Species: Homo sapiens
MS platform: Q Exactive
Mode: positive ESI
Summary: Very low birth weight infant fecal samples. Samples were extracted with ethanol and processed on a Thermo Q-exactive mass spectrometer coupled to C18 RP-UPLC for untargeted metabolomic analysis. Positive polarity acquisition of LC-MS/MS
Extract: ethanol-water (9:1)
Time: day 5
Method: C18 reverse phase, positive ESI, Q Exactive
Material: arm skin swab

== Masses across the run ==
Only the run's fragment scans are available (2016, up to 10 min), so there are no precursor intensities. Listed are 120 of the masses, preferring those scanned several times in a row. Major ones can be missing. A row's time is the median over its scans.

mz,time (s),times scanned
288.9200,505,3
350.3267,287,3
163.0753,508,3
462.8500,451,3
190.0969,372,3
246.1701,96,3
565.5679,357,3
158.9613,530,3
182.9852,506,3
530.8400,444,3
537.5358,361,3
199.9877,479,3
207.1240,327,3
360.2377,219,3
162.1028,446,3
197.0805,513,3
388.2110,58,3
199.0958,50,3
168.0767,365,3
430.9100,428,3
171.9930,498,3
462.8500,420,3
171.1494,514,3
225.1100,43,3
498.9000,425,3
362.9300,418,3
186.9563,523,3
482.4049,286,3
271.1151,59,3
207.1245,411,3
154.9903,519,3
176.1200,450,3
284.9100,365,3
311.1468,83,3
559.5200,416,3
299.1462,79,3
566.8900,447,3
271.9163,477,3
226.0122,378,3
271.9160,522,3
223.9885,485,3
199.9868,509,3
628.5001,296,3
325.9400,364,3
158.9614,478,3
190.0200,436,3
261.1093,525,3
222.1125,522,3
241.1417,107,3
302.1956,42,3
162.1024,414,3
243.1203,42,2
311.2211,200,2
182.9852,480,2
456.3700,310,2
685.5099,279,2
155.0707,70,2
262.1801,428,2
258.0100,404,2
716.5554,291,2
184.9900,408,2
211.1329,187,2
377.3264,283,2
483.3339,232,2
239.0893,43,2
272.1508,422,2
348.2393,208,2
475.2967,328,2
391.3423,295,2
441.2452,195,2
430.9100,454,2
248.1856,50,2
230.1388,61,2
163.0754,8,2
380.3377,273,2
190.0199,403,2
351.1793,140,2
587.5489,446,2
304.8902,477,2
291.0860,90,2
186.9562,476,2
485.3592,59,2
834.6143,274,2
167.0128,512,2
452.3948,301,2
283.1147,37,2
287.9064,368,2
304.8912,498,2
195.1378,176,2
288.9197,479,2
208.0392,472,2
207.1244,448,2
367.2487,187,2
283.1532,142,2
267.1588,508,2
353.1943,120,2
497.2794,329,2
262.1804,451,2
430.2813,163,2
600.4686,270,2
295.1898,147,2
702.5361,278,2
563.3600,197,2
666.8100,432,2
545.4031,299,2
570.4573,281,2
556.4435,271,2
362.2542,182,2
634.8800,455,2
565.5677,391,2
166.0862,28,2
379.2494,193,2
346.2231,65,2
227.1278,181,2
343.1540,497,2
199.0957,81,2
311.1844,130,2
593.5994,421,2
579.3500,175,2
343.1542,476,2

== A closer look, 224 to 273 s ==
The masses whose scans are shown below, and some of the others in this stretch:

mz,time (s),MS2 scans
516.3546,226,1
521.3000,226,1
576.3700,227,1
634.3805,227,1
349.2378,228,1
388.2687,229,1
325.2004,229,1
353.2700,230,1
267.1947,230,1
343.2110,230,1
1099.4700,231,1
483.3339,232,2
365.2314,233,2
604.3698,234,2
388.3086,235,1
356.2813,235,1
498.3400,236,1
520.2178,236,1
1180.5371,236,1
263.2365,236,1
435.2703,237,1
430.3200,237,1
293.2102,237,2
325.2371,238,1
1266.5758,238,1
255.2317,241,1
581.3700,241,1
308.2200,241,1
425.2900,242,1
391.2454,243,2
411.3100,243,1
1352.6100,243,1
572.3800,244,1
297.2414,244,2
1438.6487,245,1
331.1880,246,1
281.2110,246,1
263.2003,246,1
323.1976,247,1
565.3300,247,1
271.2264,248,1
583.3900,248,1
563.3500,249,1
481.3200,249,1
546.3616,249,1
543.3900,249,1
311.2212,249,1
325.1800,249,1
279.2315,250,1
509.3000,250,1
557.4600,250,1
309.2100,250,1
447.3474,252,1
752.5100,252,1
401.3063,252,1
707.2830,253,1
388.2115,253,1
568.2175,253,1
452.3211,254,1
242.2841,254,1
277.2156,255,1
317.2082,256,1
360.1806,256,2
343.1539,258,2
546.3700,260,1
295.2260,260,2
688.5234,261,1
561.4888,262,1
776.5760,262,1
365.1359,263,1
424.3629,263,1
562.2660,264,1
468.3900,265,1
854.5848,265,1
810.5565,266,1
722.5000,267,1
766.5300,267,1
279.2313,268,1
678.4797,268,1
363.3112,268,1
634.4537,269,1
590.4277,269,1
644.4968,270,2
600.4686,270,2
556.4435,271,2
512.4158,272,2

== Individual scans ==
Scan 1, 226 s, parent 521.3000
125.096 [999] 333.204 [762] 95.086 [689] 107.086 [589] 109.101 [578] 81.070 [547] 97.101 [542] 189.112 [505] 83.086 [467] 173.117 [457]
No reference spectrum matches. Candidate ion formulas, none certain: C29H46O6P+, score 0.15; C31H41N2O5+, score 0.13. By mass alone: 109.101 C8H13+, 107.086 C8H11+, 97.101 C7H13+, 95.086 C7H11+, 83.086 C6H11+, 81.070 C6H9+.

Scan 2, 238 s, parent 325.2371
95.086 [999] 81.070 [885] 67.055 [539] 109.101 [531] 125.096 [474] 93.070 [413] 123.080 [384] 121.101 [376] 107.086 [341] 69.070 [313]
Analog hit: FA 18:2;O | [M+H-H2O]+ | delta +46.0055 | +CH2O2. Ion formula C19H33O4+. The formula is firmer than the structure.
Peak assignments: 109.101 C8H13+ | 107.086 C8H11+ | 95.086 C7H11+ | 93.070 C7H9+ | 81.070 C6H9+ | 69.070 C5H9+ | 67.055 C5H7+

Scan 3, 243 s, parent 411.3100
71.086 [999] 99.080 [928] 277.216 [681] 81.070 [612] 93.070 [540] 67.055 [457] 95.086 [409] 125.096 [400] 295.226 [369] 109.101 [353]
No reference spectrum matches. Candidate ion formulas, none certain: C24H43O5+, score 0.81. If right, neutral C24H42O5, [M+H]+. Assuming C24H43O5+: assigned ions: 295.226 C18H31O3+, 277.216 C18H29O2+, 125.096 C8H13O+, 109.101 C8H13+, 99.080 C6H11O+, 95.086 C7H11+, 93.070 C7H9+, 81.070 C6H9+, 71.086 C5H11+, 67.055 C5H7+.

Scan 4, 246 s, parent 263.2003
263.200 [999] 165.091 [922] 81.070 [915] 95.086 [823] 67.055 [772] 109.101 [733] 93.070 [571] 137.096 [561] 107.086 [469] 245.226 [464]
The ion is C17H27O2+.
Peak assignments: 263.200 precursor | 165.091 C10H13O2+ (loss of C7H14) | 137.096 C9H13O+ (loss of C8H14O) | 109.101 C8H13+ (loss of C9H14O2) | 107.086 C8H11+ (loss of C9H16O2) | 95.086 C7H11+ (loss of C10H16O2) | 93.070 C7H9+ (loss of C10H18O2) | 81.070 C6H9+ (loss of C11H18O2) | 67.055 C5H7+ (loss of C12H20O2)

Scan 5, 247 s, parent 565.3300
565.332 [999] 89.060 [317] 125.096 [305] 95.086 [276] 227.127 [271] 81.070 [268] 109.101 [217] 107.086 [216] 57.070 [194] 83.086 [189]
Best ion formula, uncertain: C29H50NaO9+. Another ion of the same compound would help confirm this.
Peak assignments: 565.332 precursor | 227.127 C12H19O4+ | 125.096 C8H13O+ | 109.101 C8H13+ | 107.086 C8H11+ | 95.086 C7H11+ | 89.060 C4H9O2+ | 83.086 C6H11+ | 81.070 C6H9+ | 57.070 C4H9+

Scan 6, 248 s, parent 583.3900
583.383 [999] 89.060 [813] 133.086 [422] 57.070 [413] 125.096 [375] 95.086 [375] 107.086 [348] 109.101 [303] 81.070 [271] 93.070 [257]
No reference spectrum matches. No formula scored well. By mass alone: 109.101 C8H13+, 107.086 C8H11+, 95.086 C7H11+, 93.070 C7H9+, 89.060 C4H9O2+, 81.070 C6H9+, 57.070 C4H9+. Commonly read as 89.060 (polyethylene glycol unit), though other structures fit.

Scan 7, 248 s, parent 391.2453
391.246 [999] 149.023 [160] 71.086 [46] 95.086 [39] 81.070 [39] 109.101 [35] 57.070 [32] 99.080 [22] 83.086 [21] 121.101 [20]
Ion C21H36NaO5+, likely [M+Na]+ of C21H36O5; structure open. A better scan would help confirm this.
Peak assignments: 391.246 precursor | 149.023 C8H5O3+ | 109.101 C8H13+ | 99.080 C6H11O+ | 95.086 C7H11+ | 83.086 C6H11+ | 81.070 C6H9+ | 71.086 C5H11+ | 57.070 C4H9+

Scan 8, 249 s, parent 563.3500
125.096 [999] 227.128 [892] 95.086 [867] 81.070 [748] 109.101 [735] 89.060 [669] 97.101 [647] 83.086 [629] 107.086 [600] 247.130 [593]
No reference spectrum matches. No formula scored well. By mass alone: 109.101 C8H13+, 107.086 C8H11+, 97.101 C7H13+, 95.086 C7H11+, 89.060 C4H9O2+, 83.086 C6H11+, 81.070 C6H9+. Commonly read as 89.060 (polyethylene glycol unit), though other structures fit.

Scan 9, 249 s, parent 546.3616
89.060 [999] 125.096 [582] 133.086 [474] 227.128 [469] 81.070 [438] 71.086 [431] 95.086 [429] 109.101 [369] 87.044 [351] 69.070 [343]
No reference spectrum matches. Candidate ion formulas, none certain: C28H52NO9+, score 0.26. By mass alone: 109.101 C8H13+, 95.086 C7H11+, 89.060 C4H9O2+, 87.044 C4H7O2+, 81.070 C6H9+, 71.086 C5H11+, 69.070 C5H9+. Commonly read as 89.060 (polyethylene glycol unit), though other structures fit.

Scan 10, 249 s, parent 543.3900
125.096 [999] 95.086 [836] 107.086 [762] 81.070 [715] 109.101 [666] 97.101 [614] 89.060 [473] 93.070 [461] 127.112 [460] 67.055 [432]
Best ion formula, uncertain: C30H55O8+.
Peak assignments: 127.112 C8H15O+ | 125.096 C8H13O+ | 109.101 C8H13+ | 107.086 C8H11+ | 97.101 C7H13+ | 95.086 C7H11+ | 93.070 C7H9+ | 81.070 C6H9+ | 67.055 C5H7+

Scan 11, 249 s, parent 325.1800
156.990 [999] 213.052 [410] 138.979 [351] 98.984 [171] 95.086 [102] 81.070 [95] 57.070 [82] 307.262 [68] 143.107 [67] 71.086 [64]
Ion C14H30O6P+, likely [M+H]+ of C14H29O6P; structure open.
Peak assignments: 213.052 C6H14O6P+ (loss of C8H16) | 156.990 C2H6O6P+ (loss of C12H24) | 143.107 C8H15O2+ (loss of C6H15O4P) | 138.979 C2H4O5P+ (loss of C12H26O) | 98.984 H4O4P+ | 95.086 C7H11+ | 81.070 C6H9+ | 71.086 C5H11+ | 57.070 C4H9+

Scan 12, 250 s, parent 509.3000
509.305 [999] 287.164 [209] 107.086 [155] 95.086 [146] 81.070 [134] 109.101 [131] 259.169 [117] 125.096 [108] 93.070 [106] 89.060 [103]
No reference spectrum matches. Candidate ion formulas, none certain: C28H46O6P+, score 0.15; C30H41N2O5+, score 0.14. By mass alone: 109.101 C8H13+, 107.086 C8H11+, 95.086 C7H11+, 93.070 C7H9+, 89.060 C4H9O2+, 81.070 C6H9+. Commonly read as 89.060 (polyethylene glycol unit), though other structures fit.

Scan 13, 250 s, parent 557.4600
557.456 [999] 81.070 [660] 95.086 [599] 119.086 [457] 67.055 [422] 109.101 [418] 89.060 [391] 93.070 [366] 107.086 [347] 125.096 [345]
The ion is C36H61O4+. Likely class: Fatty Acyls.
Peak assignments: 557.456 precursor | 125.096 C8H13O+ | 119.086 C9H11+ | 109.101 C8H13+ | 107.086 C8H11+ | 95.086 C7H11+ | 93.070 C7H9+ | 81.070 C6H9+ | 67.055 C5H7+

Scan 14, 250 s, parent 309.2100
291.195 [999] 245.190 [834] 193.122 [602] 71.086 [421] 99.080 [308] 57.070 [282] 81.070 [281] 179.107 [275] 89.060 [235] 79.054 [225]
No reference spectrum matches. No formula scored well. By mass alone: 89.060 C4H9O2+, 81.070 C6H9+, 79.054 C6H7+, 71.086 C5H11+, 57.070 C4H9+. Commonly read as 89.060 (polyethylene glycol unit), though other structures fit.

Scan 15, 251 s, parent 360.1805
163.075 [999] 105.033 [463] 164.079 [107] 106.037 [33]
Tentatively Di(propylene glycol) dibenzoate, CC(COCC(C)OC(=O)c1ccccc1)OC(=O)c1ccccc1 (C20H22O5, [M+NH4]+). Likely class: Benzene and substituted derivatives.
Possible structures for C20H22O5 [M+NH4]+ (probability): Di(propylene glycol) dibenzoate, CC(COCC(C)OC(=O)c1ccccc1)OC(=O)c1ccccc1: 63% | 2-(2-benzoyloxypropoxy)propyl benzoate, CC(COC(=O)c1ccccc1)OCC(C)OC(=O)c1ccccc1: 14% | 2-(1-benzoyloxypropan-2-yloxy)propyl benzoate, CC(COC(=O)c1ccccc1)OC(C)COC(=O)c1ccccc1: 6% | 3-(3-benzoyloxypropoxy)propyl benzoate, O=C(OCCCOCCCOC(=O)c1ccccc1)c1ccccc1: 4% | none of these: 13%
Peak assignments: 163.075 C10H11O2+ (loss of C10H15NO3) | 105.033 C7H5O+

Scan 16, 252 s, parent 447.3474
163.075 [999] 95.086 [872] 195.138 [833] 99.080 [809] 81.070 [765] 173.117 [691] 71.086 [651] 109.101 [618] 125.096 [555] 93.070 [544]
Best ion formula, uncertain: C28H47O4+.
Peak assignments: 195.138 C12H19O2+ | 173.117 C9H17O3+ | 163.075 C10H11O2+ | 125.096 C8H13O+ | 109.101 C8H13+ | 99.080 C6H11O+ | 95.086 C7H11+ | 93.070 C7H9+ | 81.070 C6H9+ | 71.086 C5H11+

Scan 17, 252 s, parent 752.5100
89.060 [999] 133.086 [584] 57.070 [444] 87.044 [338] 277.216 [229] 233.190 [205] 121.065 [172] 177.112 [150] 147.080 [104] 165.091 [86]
[M+NH4]+ of C38H70O13, probably CC(C)(C)CC(C)(C)c1ccc(OCCOCCOCCOCCOCCOCCOCCOCCOCCOCCOCCOCCO)cc1. Likely class: Benzene and substituted derivatives.
Possible structures for C38H70O13 [M+NH4]+ (probability): CC(C)(C)CC(C)(C)c1ccc(OCCOCCOCCOCCOCCOCCOCCOCCOCCOCCOCCOCCO)cc1: 74% | CCCCCCCCc1ccc(OCCOCCOCCOCCOCCOCCOCCOCCOCCOCCOCCOCCO)cc1: 4% | none of these: 22%
Peak assignments: 277.216 C18H29O2+ (*CCOCCOc1ccc(C(C)(C)CC(C)(C)C)cc1) | 233.190 C16H25O+ (*CCOc1ccc(C(C)(C)CC(C)(C)C)cc1) | 177.112 C8H17O4+ (*CCOCCOCCOCCO) | 165.091 C10H13O2+ | 147.080 C10H11O+ | 133.086 C6H13O3+ (*CCOCCOCCO) | 121.065 C8H9O+ | 89.060 C4H9O2+ (*CCOCCO) | 87.044 C4H7O2+ | 57.070 C4H9+ (*C(C)(C)C)

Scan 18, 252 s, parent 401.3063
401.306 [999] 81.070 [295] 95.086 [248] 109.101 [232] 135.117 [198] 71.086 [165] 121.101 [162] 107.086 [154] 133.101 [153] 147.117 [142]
The ion is C26H41O3+. A better scan would help confirm this.
Peak assignments: 401.306 precursor | 147.117 C11H15+ | 135.117 C10H15+ | 133.101 C10H13+ | 109.101 C8H13+ | 107.086 C8H11+ | 95.086 C7H11+ | 81.070 C6H9+ | 71.086 C5H11+

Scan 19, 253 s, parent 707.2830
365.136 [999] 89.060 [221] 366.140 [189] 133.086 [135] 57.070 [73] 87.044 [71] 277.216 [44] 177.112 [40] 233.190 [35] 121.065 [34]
Best ion formula, uncertain: C40H44NaO10+.
Peak assignments: 277.216 C18H29O2+ | 87.044 C4H7O2+ | 57.070 C4H9+

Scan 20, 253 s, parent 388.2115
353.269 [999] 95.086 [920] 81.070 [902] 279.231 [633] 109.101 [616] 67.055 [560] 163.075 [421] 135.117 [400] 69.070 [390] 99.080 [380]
Best ion formula, uncertain: C22H30NO5+. A better scan would help confirm this.
Peak assignments: 163.075 C10H11O2+ | 135.117 C10H15+ | 109.101 C8H13+ | 99.080 C6H11O+ | 95.086 C7H11+ | 81.070 C6H9+ | 69.070 C5H9+ | 67.055 C5H7+

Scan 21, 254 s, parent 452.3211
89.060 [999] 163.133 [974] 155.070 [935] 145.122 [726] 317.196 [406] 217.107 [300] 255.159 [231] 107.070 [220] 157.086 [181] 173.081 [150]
[M+NH4]+ of C22H42O8, probably Bis[2-(2-butoxyethoxy)ethyl] hexandioate, CCCCOCCOCCOC(=O)CCCCC(=O)OCCOCCOCCCC.
Possible structures for C22H42O8 [M+NH4]+ (probability): Bis[2-(2-butoxyethoxy)ethyl] hexandioate, CCCCOCCOCCOC(=O)CCCCC(=O)OCCOCCOCCCC: 71% | bis[2-(2-butoxyethoxy)ethyl] 2-propylpropanedioate, CCCCOCCOCCOC(=O)C(CCC)C(=O)OCCOCCOCCCC: 3% | none of these: 26%
Peak assignments: 217.107 C10H17O5+ | 173.081 C8H13O4+ | 163.133 C8H19O3+ (*OCCOCCOCCCC) | 157.086 C8H13O3+ | 155.070 C8H11O3+ | 145.122 C8H17O2+ (*CCOCCOCCCC) | 107.070 C4H11O3+ | 89.060 C4H9O2+

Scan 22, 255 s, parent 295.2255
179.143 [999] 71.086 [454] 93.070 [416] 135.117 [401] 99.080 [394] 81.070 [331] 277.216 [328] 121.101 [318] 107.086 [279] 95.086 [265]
Lipid FA 18:3;O (C18H30O3, [M+H]+), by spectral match. Class: fatty acid.
Peak assignments: 277.216 C18H29O2+ (loss of H2O) | 179.143 C12H19O+ (loss of C6H12O2) | 135.117 C10H15+ (loss of C8H16O3) | 107.086 C8H11+ (loss of C10H20O3) | 99.080 C6H11O+ (loss of C12H20O2) | 95.086 C7H11+ | 93.070 C7H9+ | 81.070 C6H9+ | 71.086 C5H11+

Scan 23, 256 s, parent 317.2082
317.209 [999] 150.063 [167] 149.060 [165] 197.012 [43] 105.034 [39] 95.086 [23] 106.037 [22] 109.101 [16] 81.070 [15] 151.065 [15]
Appears at about the same time as scan 22, and together they fit one molecule, C18H30O3, as [M+H]+ there and [M+Na]+ here. The ion is then C18H30NaO3+.

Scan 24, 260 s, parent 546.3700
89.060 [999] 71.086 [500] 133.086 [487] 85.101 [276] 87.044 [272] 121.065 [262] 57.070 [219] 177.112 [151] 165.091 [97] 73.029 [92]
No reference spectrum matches. No formula scored well. By mass alone: 89.060 C4H9O2+, 87.044 C4H7O2+, 85.101 C6H13+, 73.029 C3H5O2+, 71.086 C5H11+, 57.070 C4H9+. Commonly read as 89.060 (polyethylene glycol unit), though other structures fit.

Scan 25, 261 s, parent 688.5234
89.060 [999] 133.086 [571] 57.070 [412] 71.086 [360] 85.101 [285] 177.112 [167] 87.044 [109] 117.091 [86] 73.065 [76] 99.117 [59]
[M+NH4]+ of C34H70O12; a weak lead is CCCCCCCCCCCCOCCOCCOCCOCCOCCOCCOCCOCCOCCOCCOCCO or something close to it. Likely class: Organooxygen compounds.
Peak assignments: 177.112 C8H17O4+ | 133.086 C6H13O3+ | 117.091 C6H13O2+ | 99.117 C7H15+ | 89.060 C4H9O2+ | 87.044 C4H7O2+ | 85.101 C6H13+ | 73.065 C4H9O+ | 71.086 C5H11+ | 57.070 C4H9+

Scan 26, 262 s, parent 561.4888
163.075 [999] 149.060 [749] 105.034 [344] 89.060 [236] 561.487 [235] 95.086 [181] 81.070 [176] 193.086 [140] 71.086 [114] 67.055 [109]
Best ion formula, uncertain: C36H65O4+.
Peak assignments: 561.487 precursor | 193.086 C11H13O3+ | 163.075 C10H11O2+ | 149.060 C9H9O2+ | 105.034 C7H5O+ | 95.086 C7H11+ | 81.070 C6H9+ | 71.086 C5H11+ | 67.055 C5H7+

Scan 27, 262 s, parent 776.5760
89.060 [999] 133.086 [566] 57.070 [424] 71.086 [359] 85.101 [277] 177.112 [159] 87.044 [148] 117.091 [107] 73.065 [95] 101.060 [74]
Ion C38H82NO14+, likely [M+NH4]+ of C38H78O14; structure open. Likely class: Organooxygen compounds.
Peak assignments: 177.112 C8H17O4+ | 133.086 C6H13O3+ | 117.091 C6H13O2+ | 101.060 C5H9O2+ | 89.060 C4H9O2+ | 87.044 C4H7O2+ | 85.101 C6H13+ | 73.065 C4H9O+ | 71.086 C5H11+ | 57.070 C4H9+

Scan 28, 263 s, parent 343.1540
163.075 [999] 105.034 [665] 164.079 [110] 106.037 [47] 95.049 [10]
Tentatively Di(propylene glycol) dibenzoate, CC(COCC(C)OC(=O)c1ccccc1)OC(=O)c1ccccc1 (C20H22O5, [M+H]+). Likely class: Benzene and substituted derivatives.
Possible structures for C20H22O5 [M+H]+ (probability): Di(propylene glycol) dibenzoate, CC(COCC(C)OC(=O)c1ccccc1)OC(=O)c1ccccc1: 61% | 2-(2-benzoyloxypropoxy)propyl benzoate, CC(COC(=O)c1ccccc1)OCC(C)OC(=O)c1ccccc1: 11% | 3-(3-benzoyloxypropoxy)propyl benzoate, O=C(OCCCOCCCOC(=O)c1ccccc1)c1ccccc1: 10% | 2-(1-benzoyloxypropan-2-yloxy)propyl benzoate, CC(COC(=O)c1ccccc1)OC(C)COC(=O)c1ccccc1: 9% | none of these: 9%
Peak assignments: 163.075 C10H11O2+ (loss of C10H12O3) | 105.034 C7H5O+

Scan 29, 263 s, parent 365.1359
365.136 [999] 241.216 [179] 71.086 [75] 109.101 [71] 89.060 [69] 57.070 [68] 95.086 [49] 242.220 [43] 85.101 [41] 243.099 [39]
Ion C20H22NaO5+, likely [M+Na]+ of C20H22O5; structure open. A better scan would help confirm this.
Peak assignments: 365.136 precursor | 243.099 C13H16NaO3+ (loss of C7H6O2) | 109.101 C8H13+ | 95.086 C7H11+ | 85.101 C6H13+ | 71.086 C5H11+ | 57.070 C4H9+

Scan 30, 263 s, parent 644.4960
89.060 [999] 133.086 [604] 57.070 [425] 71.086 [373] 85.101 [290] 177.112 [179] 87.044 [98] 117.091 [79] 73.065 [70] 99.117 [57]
[M+NH4]+ of C32H66O11; a weak lead is CCCCCCCCCCCCOCCOCCOCCOCCOCCOCCOCCOCCOCCOCCO or something close to it. Likely class: Organooxygen compounds.
Peak assignments: 177.112 C8H17O4+ | 133.086 C6H13O3+ | 117.091 C6H13O2+ | 99.117 C7H15+ | 89.060 C4H9O2+ | 87.044 C4H7O2+ | 85.101 C6H13+ | 73.065 C4H9O+ | 71.086 C5H11+ | 57.070 C4H9+

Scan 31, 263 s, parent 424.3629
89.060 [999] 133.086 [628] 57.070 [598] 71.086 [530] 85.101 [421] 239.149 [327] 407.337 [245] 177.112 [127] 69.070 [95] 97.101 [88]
[M+NH4]+ of C22H46O6; a weak lead is Laureth-5, CCCCCCCCCCCCOCCOCCOCCOCCOCCO or something close to it. Likely class: Organooxygen compounds.
Peak assignments: 407.337 C22H47O6+ (loss of NH3) | 239.149 C10H23O6+ (loss of C12H27N) | 97.101 C7H13+ | 85.101 C6H13+ | 71.086 C5H11+ | 69.070 C5H9+ | 57.070 C4H9+

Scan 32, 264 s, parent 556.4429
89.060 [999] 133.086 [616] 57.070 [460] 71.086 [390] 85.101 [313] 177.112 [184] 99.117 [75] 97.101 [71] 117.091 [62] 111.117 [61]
Likely Octaethylene glycol monododecyl ether, CCCCCCCCCCCCOCCOCCOCCOCCOCCOCCOCCOCCO or a close isomer (C28H58O9, [M+NH4]+). Likely class: Organooxygen compounds.
Peak assignments: 177.112 C8H17O4+ | 133.086 C6H13O3+ | 117.091 C6H13O2+ | 111.117 C8H15+ | 99.117 C7H15+ | 97.101 C7H13+ | 89.060 C4H9O2+ | 85.101 C6H13+ | 71.086 C5H11+ | 57.070 C4H9+

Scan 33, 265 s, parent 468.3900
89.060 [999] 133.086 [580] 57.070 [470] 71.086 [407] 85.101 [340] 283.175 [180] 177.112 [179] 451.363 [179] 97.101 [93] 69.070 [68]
[M+NH4]+ of C24H50O7; a weak lead is Hexaethylene glycol monododecyl ether, CCCCCCCCCCCCOCCOCCOCCOCCOCCOCCO or something close to it. Likely class: Organooxygen compounds.
Peak assignments: 451.363 C24H51O7+ (loss of NH3) | 283.175 C12H27O7+ (loss of C12H27N) | 97.101 C7H13+ | 85.101 C6H13+ | 71.086 C5H11+ | 69.070 C5H9+ | 57.070 C4H9+

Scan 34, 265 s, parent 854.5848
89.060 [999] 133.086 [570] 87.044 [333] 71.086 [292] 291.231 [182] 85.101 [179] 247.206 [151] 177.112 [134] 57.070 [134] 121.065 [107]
[M+NH4]+ of C43H80O15; a weak lead is CCCCCCCCCc1ccc(OCCOCCOCCOCCOCCOCCOCCOCCOCCOCCOCCOCCOCCOCCO)cc1 or something close to it. Likely class: Phenol ethers.
Possible structures for C43H80O15 [M+NH4]+ (probability): CCCCCCCCCc1ccc(OCCOCCOCCOCCOCCOCCOCCOCCOCCOCCOCCOCCOCCOCCO)cc1: 33% | CCC(C)CCC(CC)c1ccc(OCCOCCOCCOCCOCCOCCOCCOCCOCCOCCOCCOCCOCCOCCO)cc1: 6% | CCCCCCC(C)(C)c1ccc(OCCOCCOCCOCCOCCOCCOCCOCCOCCOCCOCCOCCOCCOCCO)cc1: 4% | none of these: 57%
Peak assignments: 291.231 C19H31O2+ | 247.206 C17H27O+ | 177.112 C8H17O4+ | 133.086 C6H13O3+ | 121.065 C8H9O+ | 89.060 C4H9O2+ | 87.044 C4H7O2+ | 85.101 C6H13+ | 71.086 C5H11+ | 57.070 C4H9+

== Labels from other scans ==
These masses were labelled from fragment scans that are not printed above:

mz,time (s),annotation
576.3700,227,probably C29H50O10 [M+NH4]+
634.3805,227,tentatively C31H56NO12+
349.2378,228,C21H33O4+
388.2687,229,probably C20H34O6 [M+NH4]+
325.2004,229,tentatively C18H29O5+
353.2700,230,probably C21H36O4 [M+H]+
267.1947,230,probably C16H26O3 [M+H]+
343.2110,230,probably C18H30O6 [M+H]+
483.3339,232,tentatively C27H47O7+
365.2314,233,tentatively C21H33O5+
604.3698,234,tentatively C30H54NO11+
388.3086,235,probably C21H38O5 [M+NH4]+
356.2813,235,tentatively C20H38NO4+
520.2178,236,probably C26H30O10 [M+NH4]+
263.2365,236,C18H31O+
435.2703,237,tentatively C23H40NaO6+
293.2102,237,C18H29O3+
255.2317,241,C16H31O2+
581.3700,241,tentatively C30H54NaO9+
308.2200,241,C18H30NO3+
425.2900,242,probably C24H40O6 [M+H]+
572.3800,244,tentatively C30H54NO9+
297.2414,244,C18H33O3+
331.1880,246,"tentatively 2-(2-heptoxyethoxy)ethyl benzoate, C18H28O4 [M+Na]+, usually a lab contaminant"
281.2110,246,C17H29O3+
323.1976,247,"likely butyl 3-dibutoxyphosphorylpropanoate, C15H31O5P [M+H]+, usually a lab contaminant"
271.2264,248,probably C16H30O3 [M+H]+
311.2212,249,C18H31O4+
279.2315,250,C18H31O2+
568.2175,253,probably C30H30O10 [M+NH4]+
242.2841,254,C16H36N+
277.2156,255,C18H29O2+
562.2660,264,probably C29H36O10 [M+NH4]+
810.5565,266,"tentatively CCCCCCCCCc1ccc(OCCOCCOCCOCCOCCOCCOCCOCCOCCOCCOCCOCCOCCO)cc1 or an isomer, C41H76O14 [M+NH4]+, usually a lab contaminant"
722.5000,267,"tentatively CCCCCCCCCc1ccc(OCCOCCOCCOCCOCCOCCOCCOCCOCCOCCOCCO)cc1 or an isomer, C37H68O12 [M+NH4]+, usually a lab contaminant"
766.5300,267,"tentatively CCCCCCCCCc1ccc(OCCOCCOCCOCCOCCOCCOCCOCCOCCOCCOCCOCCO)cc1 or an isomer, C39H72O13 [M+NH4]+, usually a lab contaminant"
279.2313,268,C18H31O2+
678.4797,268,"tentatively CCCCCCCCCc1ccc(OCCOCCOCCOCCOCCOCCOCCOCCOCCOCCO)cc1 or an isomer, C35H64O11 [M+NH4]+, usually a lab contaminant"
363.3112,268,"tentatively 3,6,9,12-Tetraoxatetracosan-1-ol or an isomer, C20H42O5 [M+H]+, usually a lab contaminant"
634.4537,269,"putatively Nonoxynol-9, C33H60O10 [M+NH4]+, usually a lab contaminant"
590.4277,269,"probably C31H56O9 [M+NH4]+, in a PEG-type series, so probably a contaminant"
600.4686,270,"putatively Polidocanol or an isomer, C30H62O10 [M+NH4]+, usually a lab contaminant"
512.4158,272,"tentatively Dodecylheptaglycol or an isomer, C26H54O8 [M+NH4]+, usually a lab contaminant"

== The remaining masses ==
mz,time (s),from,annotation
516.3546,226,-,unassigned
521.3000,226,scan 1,unassigned
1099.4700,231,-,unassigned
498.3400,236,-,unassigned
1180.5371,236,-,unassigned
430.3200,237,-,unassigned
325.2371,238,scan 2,C19H33O4+
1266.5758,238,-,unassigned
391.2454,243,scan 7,probably C21H36O5 [M+Na]+
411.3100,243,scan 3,unassigned
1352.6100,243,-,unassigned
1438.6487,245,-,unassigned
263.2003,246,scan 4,C17H27O2+
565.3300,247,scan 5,tentatively C29H50NaO9+
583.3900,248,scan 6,unassigned
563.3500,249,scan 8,unassigned
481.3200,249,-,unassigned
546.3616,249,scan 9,unassigned
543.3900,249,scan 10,tentatively C30H55O8+
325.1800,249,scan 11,probably C14H29O6P [M+H]+
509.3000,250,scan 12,unassigned
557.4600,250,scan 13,C36H61O4+
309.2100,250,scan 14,unassigned
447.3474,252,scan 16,tentatively C28H47O4+
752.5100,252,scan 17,"likely CC(C)(C)CC(C)(C)c1ccc(OCCOCCOCCOCCOCCOCCOCCOCCOCCOCCOCCOCCO)cc1, C38H70O13 [M+NH4]+, usually a lab contaminant"
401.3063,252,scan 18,probably C26H41O3+
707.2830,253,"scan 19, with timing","probably [2M+Na]+ of the molecule that gives 343.1539 (tentatively Di(propylene glycol) dibenzoate), usually a lab contaminant"
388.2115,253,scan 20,tentatively C22H30NO5+
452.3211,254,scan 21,"likely Bis[2-(2-butoxyethoxy)ethyl] hexandioate, C22H42O8 [M+NH4]+, usually a lab contaminant"
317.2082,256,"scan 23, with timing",probably [M+Na]+ of the molecule that gives 295.2260 (putatively FA 18:3;O)
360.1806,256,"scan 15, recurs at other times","tentatively Di(propylene glycol) dibenzoate, C20H22O5 [M+NH4]+, usually a lab contaminant (perhaps background, or a peak's tail)"
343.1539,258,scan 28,"tentatively Di(propylene glycol) dibenzoate, C20H22O5 [M+H]+, usually a lab contaminant"
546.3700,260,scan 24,unassigned
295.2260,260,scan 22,"putatively FA 18:3;O, C18H30O3 [M+H]+"
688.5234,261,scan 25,"tentatively CCCCCCCCCCCCOCCOCCOCCOCCOCCOCCOCCOCCOCCOCCOCCO or an isomer, C34H70O12 [M+NH4]+, usually a lab contaminant"
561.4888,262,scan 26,tentatively C36H65O4+
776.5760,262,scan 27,"probably C38H78O14 [M+NH4]+, in a PEG-type series, so probably a contaminant"
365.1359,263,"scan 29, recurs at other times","probably C20H22O5 [M+Na]+ (perhaps background, or a peak's tail)"
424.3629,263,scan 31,"tentatively Laureth-5 or an isomer, C22H46O6 [M+NH4]+, usually a lab contaminant"
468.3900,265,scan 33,"tentatively Hexaethylene glycol monododecyl ether or an isomer, C24H50O7 [M+NH4]+, usually a lab contaminant"
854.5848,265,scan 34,"tentatively CCCCCCCCCc1ccc(OCCOCCOCCOCCOCCOCCOCCOCCOCCOCCOCCOCCOCCOCCO)cc1 or an isomer, C43H80O15 [M+NH4]+, usually a lab contaminant"
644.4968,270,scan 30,"tentatively CCCCCCCCCCCCOCCOCCOCCOCCOCCOCCOCCOCCOCCOCCO or an isomer, C32H66O11 [M+NH4]+, usually a lab contaminant"
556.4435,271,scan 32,"likely Octaethylene glycol monododecyl ether or an isomer, C28H58O9 [M+NH4]+, usually a lab contaminant"

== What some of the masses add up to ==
- At 258 s, 2 masses probably come from one molecule, tentatively Di(propylene glycol) dibenzoate (C20H22O5), usually a lab contaminant: 343.1539 [M+H]+ and 707.2830 [2M+Na]+.
- At 260 s, 2 masses probably come from one molecule, putatively FA 18:3;O (C18H30O3): 295.2260 [M+H]+ and 317.2082 [M+Na]+.